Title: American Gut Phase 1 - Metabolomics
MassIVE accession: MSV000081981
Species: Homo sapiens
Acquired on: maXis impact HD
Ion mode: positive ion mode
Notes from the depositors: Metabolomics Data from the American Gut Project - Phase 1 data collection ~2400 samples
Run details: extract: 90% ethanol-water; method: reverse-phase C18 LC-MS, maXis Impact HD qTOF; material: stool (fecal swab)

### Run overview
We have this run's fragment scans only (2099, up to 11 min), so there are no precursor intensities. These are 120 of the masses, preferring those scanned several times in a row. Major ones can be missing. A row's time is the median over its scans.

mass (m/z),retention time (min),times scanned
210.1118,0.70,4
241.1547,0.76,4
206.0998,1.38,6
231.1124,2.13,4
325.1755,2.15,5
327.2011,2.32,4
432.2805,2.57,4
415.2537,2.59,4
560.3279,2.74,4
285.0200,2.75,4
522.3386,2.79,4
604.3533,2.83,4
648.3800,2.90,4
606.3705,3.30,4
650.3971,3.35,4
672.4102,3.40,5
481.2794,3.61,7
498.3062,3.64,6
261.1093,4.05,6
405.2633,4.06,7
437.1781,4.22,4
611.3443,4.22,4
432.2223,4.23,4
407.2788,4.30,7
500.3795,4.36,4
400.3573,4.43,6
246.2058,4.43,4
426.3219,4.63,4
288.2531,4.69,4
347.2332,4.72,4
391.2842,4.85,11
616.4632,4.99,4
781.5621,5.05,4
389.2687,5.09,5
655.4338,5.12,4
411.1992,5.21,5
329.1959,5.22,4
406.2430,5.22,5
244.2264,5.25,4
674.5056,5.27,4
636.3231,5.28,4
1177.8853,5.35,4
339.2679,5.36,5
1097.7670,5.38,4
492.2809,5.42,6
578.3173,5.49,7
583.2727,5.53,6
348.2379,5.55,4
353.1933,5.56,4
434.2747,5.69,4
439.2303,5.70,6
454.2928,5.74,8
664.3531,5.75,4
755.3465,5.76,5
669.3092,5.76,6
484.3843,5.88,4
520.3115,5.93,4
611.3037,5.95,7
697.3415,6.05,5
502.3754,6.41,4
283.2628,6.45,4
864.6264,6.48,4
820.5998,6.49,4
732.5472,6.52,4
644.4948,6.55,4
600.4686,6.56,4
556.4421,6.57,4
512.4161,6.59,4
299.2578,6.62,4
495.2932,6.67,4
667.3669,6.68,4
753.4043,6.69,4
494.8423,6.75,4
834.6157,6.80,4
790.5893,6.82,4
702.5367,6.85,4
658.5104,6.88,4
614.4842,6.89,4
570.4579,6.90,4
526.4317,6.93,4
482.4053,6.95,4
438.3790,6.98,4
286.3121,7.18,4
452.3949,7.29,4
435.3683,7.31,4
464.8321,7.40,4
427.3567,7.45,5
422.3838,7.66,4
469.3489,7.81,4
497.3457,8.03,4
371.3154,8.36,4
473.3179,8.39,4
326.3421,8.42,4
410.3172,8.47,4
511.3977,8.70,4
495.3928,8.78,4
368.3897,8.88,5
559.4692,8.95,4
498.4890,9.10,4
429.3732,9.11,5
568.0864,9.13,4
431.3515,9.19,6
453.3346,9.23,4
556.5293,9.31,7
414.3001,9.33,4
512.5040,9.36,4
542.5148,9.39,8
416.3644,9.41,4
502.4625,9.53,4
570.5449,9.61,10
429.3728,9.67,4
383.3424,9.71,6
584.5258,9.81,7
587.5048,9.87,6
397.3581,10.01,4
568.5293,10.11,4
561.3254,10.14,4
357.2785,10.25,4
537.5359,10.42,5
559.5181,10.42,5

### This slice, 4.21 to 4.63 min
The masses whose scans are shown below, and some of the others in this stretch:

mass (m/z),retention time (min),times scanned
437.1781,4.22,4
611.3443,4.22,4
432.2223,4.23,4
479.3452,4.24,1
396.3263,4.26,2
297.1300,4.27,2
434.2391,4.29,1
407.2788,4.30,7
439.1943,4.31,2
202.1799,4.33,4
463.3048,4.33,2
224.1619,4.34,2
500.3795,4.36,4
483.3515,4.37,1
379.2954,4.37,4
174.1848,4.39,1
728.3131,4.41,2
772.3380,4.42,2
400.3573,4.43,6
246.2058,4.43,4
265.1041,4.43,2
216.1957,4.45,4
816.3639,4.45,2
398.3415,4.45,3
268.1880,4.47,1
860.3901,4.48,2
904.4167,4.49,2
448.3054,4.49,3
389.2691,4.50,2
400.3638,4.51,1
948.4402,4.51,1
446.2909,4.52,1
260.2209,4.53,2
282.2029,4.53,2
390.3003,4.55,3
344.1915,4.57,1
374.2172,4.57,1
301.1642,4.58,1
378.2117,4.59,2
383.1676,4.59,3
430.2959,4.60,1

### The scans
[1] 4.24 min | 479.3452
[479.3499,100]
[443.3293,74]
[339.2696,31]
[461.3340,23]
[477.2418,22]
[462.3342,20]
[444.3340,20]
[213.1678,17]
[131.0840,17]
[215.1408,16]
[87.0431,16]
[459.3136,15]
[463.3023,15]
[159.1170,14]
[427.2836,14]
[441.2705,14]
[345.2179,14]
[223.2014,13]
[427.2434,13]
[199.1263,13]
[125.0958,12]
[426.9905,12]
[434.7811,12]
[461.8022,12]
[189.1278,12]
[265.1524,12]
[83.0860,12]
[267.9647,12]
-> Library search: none. No formula scored well. Mass differences fit H2O to 461.3340. Low-mass fragments fit 159.1170 C12H15+, 125.0958 C8H13O+.

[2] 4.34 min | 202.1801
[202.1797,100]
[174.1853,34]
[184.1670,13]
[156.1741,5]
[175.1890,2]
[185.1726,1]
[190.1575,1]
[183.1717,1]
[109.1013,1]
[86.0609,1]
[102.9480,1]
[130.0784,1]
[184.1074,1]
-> Ion C11H24NO2+, likely [M+H]+ of C11H23NO2; structure open. This scan alone may not settle the call.
Assigned peaks:
m/z 156.1741 C10H22N+ loss of CH2O2
m/z 174.1853 C10H24NO+ loss of CO
m/z 202.1797 precursor

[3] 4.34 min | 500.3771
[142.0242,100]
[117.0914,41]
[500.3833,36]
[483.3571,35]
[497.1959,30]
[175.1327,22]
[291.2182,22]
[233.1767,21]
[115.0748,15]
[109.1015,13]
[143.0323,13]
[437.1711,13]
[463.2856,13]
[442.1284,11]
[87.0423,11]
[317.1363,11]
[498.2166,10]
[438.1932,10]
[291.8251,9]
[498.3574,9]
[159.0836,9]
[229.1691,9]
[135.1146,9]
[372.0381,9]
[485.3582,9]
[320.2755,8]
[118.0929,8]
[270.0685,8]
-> Tentative composition C24H54NO9+. This scan alone may not settle the call.

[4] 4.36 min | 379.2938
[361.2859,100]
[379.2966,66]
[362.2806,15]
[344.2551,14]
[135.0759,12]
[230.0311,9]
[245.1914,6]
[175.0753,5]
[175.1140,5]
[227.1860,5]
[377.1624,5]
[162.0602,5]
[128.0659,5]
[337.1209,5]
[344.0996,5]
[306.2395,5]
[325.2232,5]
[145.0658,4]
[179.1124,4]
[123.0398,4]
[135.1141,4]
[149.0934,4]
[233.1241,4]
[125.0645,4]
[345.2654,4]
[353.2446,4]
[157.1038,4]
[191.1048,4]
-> Tentative composition C22H39N2O3+. This scan alone may not settle the call.

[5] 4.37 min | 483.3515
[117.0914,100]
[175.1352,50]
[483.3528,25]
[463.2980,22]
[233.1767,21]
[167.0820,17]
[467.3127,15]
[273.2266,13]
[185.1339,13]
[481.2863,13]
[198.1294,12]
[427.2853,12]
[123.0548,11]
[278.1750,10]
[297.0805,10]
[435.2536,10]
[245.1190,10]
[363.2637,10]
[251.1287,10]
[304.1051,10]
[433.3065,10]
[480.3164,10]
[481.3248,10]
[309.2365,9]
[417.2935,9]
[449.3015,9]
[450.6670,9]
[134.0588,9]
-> Likely PPG (8), CC(O)COC(C)COC(C)COC(C)COC(C)COC(C)COC(C)COC(C)CO or a close isomer (C24H50O9, [M+H]+).

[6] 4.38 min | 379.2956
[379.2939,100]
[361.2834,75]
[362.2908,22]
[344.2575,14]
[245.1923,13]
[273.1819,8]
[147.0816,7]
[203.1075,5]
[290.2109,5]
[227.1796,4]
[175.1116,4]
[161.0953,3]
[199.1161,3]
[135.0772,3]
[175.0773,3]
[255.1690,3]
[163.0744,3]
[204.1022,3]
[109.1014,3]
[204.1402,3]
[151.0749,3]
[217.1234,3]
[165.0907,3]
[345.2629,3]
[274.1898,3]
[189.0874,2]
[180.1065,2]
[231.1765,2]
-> Ion C22H39N2O3+, likely [M+H]+ of C22H38N2O3; structure open.
Assigned peaks:
m/z 161.0953 C11H13O+
m/z 163.0744 C10H11O2+
m/z 175.1116 C12H15O+
m/z 204.1022 C12H14NO2+
m/z 255.1690 C13H23N2O3+
m/z 290.2109 C18H28NO2+ loss of C4H11NO
m/z 344.2575 C22H34NO2+ loss of H2O + NH3
m/z 361.2834 C22H37N2O2+ loss of H2O
m/z 362.2908 C22H38N2O2+•
m/z 379.2939 precursor

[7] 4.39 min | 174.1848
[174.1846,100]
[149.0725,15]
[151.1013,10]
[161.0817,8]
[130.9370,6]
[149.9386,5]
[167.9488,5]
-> Tentative composition C10H24NO+.

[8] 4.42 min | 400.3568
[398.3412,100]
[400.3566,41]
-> The ion is C27H46NO+. This scan alone may not settle the call.

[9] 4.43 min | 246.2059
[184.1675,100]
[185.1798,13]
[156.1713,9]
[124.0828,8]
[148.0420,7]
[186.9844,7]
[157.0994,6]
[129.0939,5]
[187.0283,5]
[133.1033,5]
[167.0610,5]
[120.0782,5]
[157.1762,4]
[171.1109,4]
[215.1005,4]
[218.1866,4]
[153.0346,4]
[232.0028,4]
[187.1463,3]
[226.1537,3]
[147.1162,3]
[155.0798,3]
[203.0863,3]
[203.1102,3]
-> Tentative composition C13H28NO3+. This scan alone may not settle the call. Some main peaks are unassigned, so the spectrum may be mixed.

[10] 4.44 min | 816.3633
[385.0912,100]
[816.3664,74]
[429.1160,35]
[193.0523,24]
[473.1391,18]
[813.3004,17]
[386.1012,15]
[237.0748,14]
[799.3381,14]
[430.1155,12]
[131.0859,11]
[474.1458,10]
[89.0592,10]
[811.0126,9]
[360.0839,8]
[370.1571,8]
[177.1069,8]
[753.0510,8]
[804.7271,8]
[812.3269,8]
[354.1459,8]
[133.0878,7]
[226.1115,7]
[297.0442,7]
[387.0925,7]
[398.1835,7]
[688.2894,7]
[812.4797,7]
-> Tentative composition C38H58NO18+.
Assigned peaks:
m/z 89.0592 C4H9O2+
m/z 131.0859 C10H11+
m/z 193.0523 C13H7NO+•
m/z 237.0748 C12H13O5+
m/z 297.0442 C9H13O11+
m/z 370.1571 C28H20N+
m/z 385.0912 C20H17O8+
m/z 386.1012 C23H16NO5+
m/z 387.0925 C16H19O11+
m/z 429.1160 C22H21O9+
m/z 474.1458 C16H28NO15+
m/z 799.3381 C38H55O18+ loss of NH3
m/z 816.3664 precursor

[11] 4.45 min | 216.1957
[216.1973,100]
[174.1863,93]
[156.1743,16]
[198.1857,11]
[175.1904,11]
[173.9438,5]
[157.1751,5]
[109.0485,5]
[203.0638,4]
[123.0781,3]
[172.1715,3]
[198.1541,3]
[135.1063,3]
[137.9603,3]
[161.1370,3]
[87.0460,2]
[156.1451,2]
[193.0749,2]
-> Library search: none. No formula scored well. Mass differences fit H2O to 198.1857, C2H4O2 to 156.1743. Low-mass fragments fit 156.1743 C10H22N+.

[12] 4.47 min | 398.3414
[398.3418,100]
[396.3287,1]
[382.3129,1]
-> The ion is C27H44NO+. This scan alone may not settle the call.

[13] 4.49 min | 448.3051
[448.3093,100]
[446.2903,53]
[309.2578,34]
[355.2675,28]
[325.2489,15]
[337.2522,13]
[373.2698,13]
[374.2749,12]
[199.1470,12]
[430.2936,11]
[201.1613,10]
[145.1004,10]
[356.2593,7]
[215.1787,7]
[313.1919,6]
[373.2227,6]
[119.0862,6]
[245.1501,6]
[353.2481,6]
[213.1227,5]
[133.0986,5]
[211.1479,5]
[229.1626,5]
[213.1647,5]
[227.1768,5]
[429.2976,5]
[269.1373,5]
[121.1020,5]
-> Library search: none. No formula scored well. Mass differences fit H2O to 430.2936. Low-mass fragments fit 145.1004 C11H13+.

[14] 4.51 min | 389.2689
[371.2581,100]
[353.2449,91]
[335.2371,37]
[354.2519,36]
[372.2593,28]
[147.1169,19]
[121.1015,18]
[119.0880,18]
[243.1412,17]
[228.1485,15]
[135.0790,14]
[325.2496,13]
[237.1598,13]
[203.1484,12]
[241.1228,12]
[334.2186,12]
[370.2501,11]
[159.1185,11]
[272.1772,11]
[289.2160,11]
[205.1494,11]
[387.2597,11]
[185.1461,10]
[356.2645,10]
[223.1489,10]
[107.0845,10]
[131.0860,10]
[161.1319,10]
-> Ion C24H37O4+, likely [M+H]+ of C24H36O4; structure open.

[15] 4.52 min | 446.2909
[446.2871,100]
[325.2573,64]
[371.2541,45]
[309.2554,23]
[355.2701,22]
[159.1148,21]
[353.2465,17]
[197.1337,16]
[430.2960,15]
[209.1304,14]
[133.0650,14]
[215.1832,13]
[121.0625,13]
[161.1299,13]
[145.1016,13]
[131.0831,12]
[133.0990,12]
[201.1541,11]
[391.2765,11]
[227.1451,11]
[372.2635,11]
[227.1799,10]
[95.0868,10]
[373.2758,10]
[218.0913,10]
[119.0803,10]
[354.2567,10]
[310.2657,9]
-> The ion is C26H40NO5+. This scan alone may not settle the call.

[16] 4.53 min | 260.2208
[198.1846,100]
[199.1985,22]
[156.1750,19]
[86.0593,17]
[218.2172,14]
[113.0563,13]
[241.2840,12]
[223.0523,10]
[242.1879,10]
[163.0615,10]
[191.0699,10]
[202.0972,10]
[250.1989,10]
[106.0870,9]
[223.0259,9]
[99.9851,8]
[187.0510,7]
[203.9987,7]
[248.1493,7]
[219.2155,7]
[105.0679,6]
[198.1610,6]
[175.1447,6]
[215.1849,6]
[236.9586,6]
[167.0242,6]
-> Ion C14H30NO3+, likely [M+H]+ of C14H29NO3; structure open. This scan alone may not settle the call.
Assigned peaks:
m/z 86.0593 C4H8NO+
m/z 106.0870 C4H12NO2+
m/z 156.1750 C10H22N+
m/z 198.1846 C12H24NO+ loss of C2H6O2
Structure candidates for C14H29NO3 [M+H]+, most likely first:
N-[2-(2-hydroxyethoxy)ethyl]decanamide, CCCCCCCCCC(=O)NCCOCCO (14%)
N-[2-(2-hydroxyethoxy)ethyl]-N-octylacetamide, CCCCCCCCN(CCOCCO)C(C)=O (5%)
N-[3-(2-hydroxyethoxy)propyl]nonanamide, CCCCCCCCC(=O)NCCCOCCO (4%)
something else (77%)

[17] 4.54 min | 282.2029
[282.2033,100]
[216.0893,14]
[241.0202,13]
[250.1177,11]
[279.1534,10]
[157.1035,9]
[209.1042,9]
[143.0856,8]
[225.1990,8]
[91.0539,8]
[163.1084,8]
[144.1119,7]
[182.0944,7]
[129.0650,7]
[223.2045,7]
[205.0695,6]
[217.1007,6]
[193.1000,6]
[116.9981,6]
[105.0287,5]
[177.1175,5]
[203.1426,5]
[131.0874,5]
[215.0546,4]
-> Comes out with scan 16, and the two masses fit one molecule, C14H29NO3, as [M+H]+ there and [M+Na]+ here. The ion is then C14H29NNaO3+.

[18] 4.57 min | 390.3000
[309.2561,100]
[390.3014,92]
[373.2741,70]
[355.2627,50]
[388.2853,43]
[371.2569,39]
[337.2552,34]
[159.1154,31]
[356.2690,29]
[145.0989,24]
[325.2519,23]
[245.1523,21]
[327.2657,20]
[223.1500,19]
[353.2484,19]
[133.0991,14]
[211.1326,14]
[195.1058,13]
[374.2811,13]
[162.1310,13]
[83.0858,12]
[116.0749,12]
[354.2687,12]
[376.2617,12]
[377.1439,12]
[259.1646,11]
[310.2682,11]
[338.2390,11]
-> The ion is C24H40NO3+.

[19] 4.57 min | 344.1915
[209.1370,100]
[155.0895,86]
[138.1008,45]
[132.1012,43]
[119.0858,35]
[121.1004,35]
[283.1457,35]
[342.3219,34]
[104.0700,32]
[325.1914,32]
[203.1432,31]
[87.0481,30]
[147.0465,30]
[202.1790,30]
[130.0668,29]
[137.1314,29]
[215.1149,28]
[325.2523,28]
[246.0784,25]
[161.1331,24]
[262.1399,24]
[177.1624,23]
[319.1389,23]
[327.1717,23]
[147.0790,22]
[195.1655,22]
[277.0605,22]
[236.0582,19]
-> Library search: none. No formula scored well. Low-mass fragments fit 121.1004 C9H13+, 119.0858 C9H11+, 104.0700 C4H10NO2+.

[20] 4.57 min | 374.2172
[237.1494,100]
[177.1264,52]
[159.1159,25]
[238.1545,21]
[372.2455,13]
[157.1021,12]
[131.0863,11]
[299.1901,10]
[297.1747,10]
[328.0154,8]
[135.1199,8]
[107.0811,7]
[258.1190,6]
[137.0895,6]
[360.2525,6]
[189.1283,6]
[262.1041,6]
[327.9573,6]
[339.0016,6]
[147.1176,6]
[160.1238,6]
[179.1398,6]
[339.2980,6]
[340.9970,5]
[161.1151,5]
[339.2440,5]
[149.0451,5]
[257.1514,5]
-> The ion is C18H32NO7+.

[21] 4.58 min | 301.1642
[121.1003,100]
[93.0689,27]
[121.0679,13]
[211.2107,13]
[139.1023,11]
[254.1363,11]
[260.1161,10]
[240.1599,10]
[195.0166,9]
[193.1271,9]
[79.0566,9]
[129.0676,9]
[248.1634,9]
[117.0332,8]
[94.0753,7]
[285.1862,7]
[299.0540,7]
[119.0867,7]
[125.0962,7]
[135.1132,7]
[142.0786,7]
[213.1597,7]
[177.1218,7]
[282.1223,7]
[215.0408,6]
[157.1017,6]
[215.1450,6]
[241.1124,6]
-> Tentative composition C15H25O6+.
Assigned peaks:
m/z 93.0689 C7H9+
m/z 117.0332 C8H5O+
m/z 121.1003 C9H13+
m/z 125.0962 C8H13O+
m/z 157.1017 C12H13+

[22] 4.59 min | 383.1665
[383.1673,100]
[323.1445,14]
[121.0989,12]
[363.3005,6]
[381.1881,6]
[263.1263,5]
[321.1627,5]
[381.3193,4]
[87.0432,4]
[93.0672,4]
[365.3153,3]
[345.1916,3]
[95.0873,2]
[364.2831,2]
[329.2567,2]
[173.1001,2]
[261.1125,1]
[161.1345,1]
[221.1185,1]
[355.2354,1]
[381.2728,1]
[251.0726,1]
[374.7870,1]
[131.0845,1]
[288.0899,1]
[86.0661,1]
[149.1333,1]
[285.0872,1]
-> Tentative composition C17H28NaO8+.

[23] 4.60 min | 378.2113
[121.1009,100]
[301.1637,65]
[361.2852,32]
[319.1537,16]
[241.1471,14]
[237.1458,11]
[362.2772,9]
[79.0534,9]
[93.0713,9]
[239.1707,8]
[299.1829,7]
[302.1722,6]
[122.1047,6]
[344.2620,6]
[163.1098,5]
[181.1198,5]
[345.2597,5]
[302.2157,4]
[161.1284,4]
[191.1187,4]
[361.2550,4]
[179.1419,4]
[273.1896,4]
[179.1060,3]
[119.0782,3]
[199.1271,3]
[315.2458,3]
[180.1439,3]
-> Tentative composition C17H32NO8+. This scan alone may not settle the call.
Assigned peaks:
m/z 79.0534 C6H7+
m/z 121.1009 C9H13+
m/z 301.1637 C15H25O6+ loss of C2H7NO2
Structure candidates for C17H28O8 [M+NH4]+, most likely first:
C=CC(C)(CCC=C(C)C(=O)OC)OC1OC(CO)C(O)C(O)C1O (10%)
[5-acetyloxy-3,3-bis(2-acetyloxyethyl)pentyl] acetate, CC(=O)OCCC(CCOC(C)=O)(CCOC(C)=O)CCOC(C)=O (3%)
something else (87%)

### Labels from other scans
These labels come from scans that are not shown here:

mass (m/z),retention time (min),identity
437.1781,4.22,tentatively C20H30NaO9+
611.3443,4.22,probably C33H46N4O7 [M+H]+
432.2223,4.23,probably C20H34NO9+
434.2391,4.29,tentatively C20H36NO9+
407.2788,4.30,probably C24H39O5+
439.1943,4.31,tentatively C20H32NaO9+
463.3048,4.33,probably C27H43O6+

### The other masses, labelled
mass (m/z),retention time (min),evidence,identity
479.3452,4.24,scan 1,unknown
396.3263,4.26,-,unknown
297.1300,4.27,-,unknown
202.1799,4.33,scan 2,probably C11H23NO2 [M+H]+
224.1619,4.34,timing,probably [M+Na]+ of the molecule that gives 202.1799 (C11H23NO2)
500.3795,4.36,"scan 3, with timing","probably [M+NH4]+ of the molecule that gives 483.3515 (likely PPG (8) or an isomer), usually a lab contaminant"
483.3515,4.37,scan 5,"likely PPG (8) or an isomer, C24H50O9 [M+H]+, usually a lab contaminant"
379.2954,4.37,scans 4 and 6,probably C22H38N2O3 [M+H]+
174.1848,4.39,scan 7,tentatively C10H24NO+
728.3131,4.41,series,"probably an ethoxylated polymer, one of a series 44.026 Da apart in neutral mass"
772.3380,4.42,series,"probably an ethoxylated polymer, one of a series 44.026 Da apart in neutral mass"
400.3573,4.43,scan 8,probably C27H46NO+
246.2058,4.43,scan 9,tentatively C13H28NO3+ (the spectrum may be mixed)
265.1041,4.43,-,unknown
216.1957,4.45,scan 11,unknown
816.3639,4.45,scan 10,"tentatively C38H58NO18+, in a PEG-type series, so probably a contaminant"
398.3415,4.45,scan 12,probably C27H44NO+
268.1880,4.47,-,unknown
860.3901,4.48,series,"probably an ethoxylated polymer, one of a series 44.026 Da apart in neutral mass"
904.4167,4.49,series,"probably an ethoxylated polymer, one of a series 44.026 Da apart in neutral mass"
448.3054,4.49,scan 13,unknown
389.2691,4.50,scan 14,probably C24H36O4 [M+H]+
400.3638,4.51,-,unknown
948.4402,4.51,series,"probably an ethoxylated polymer, one of a series 44.026 Da apart in neutral mass"
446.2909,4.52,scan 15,probably C26H40NO5+
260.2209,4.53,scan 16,probably C14H29NO3 [M+H]+
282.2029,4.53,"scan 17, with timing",probably [M+Na]+ of the molecule that gives 260.2209 (C14H29NO3)
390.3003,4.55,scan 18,probably C24H40NO3+
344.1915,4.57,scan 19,unknown
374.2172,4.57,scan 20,probably C18H32NO7+
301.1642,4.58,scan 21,tentatively C15H25O6+
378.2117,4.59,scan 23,tentatively C17H32NO8+
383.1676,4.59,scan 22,tentatively C17H28NaO8+
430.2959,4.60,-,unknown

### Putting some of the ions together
- At 4.33 min, 2 masses probably come from one molecule, C11H23NO2: 202.1799 [M+H]+ and 224.1619 [M+Na]+.
- At 4.37 min, 2 masses probably come from one molecule, likely PPG (8) or an isomer (C24H50O9), usually a lab contaminant: 483.3515 [M+H]+ and 500.3795 [M+NH4]+.
- At 4.53 min, 2 masses probably come from one molecule, C14H29NO3: 260.2209 [M+H]+ and 282.2029 [M+Na]+.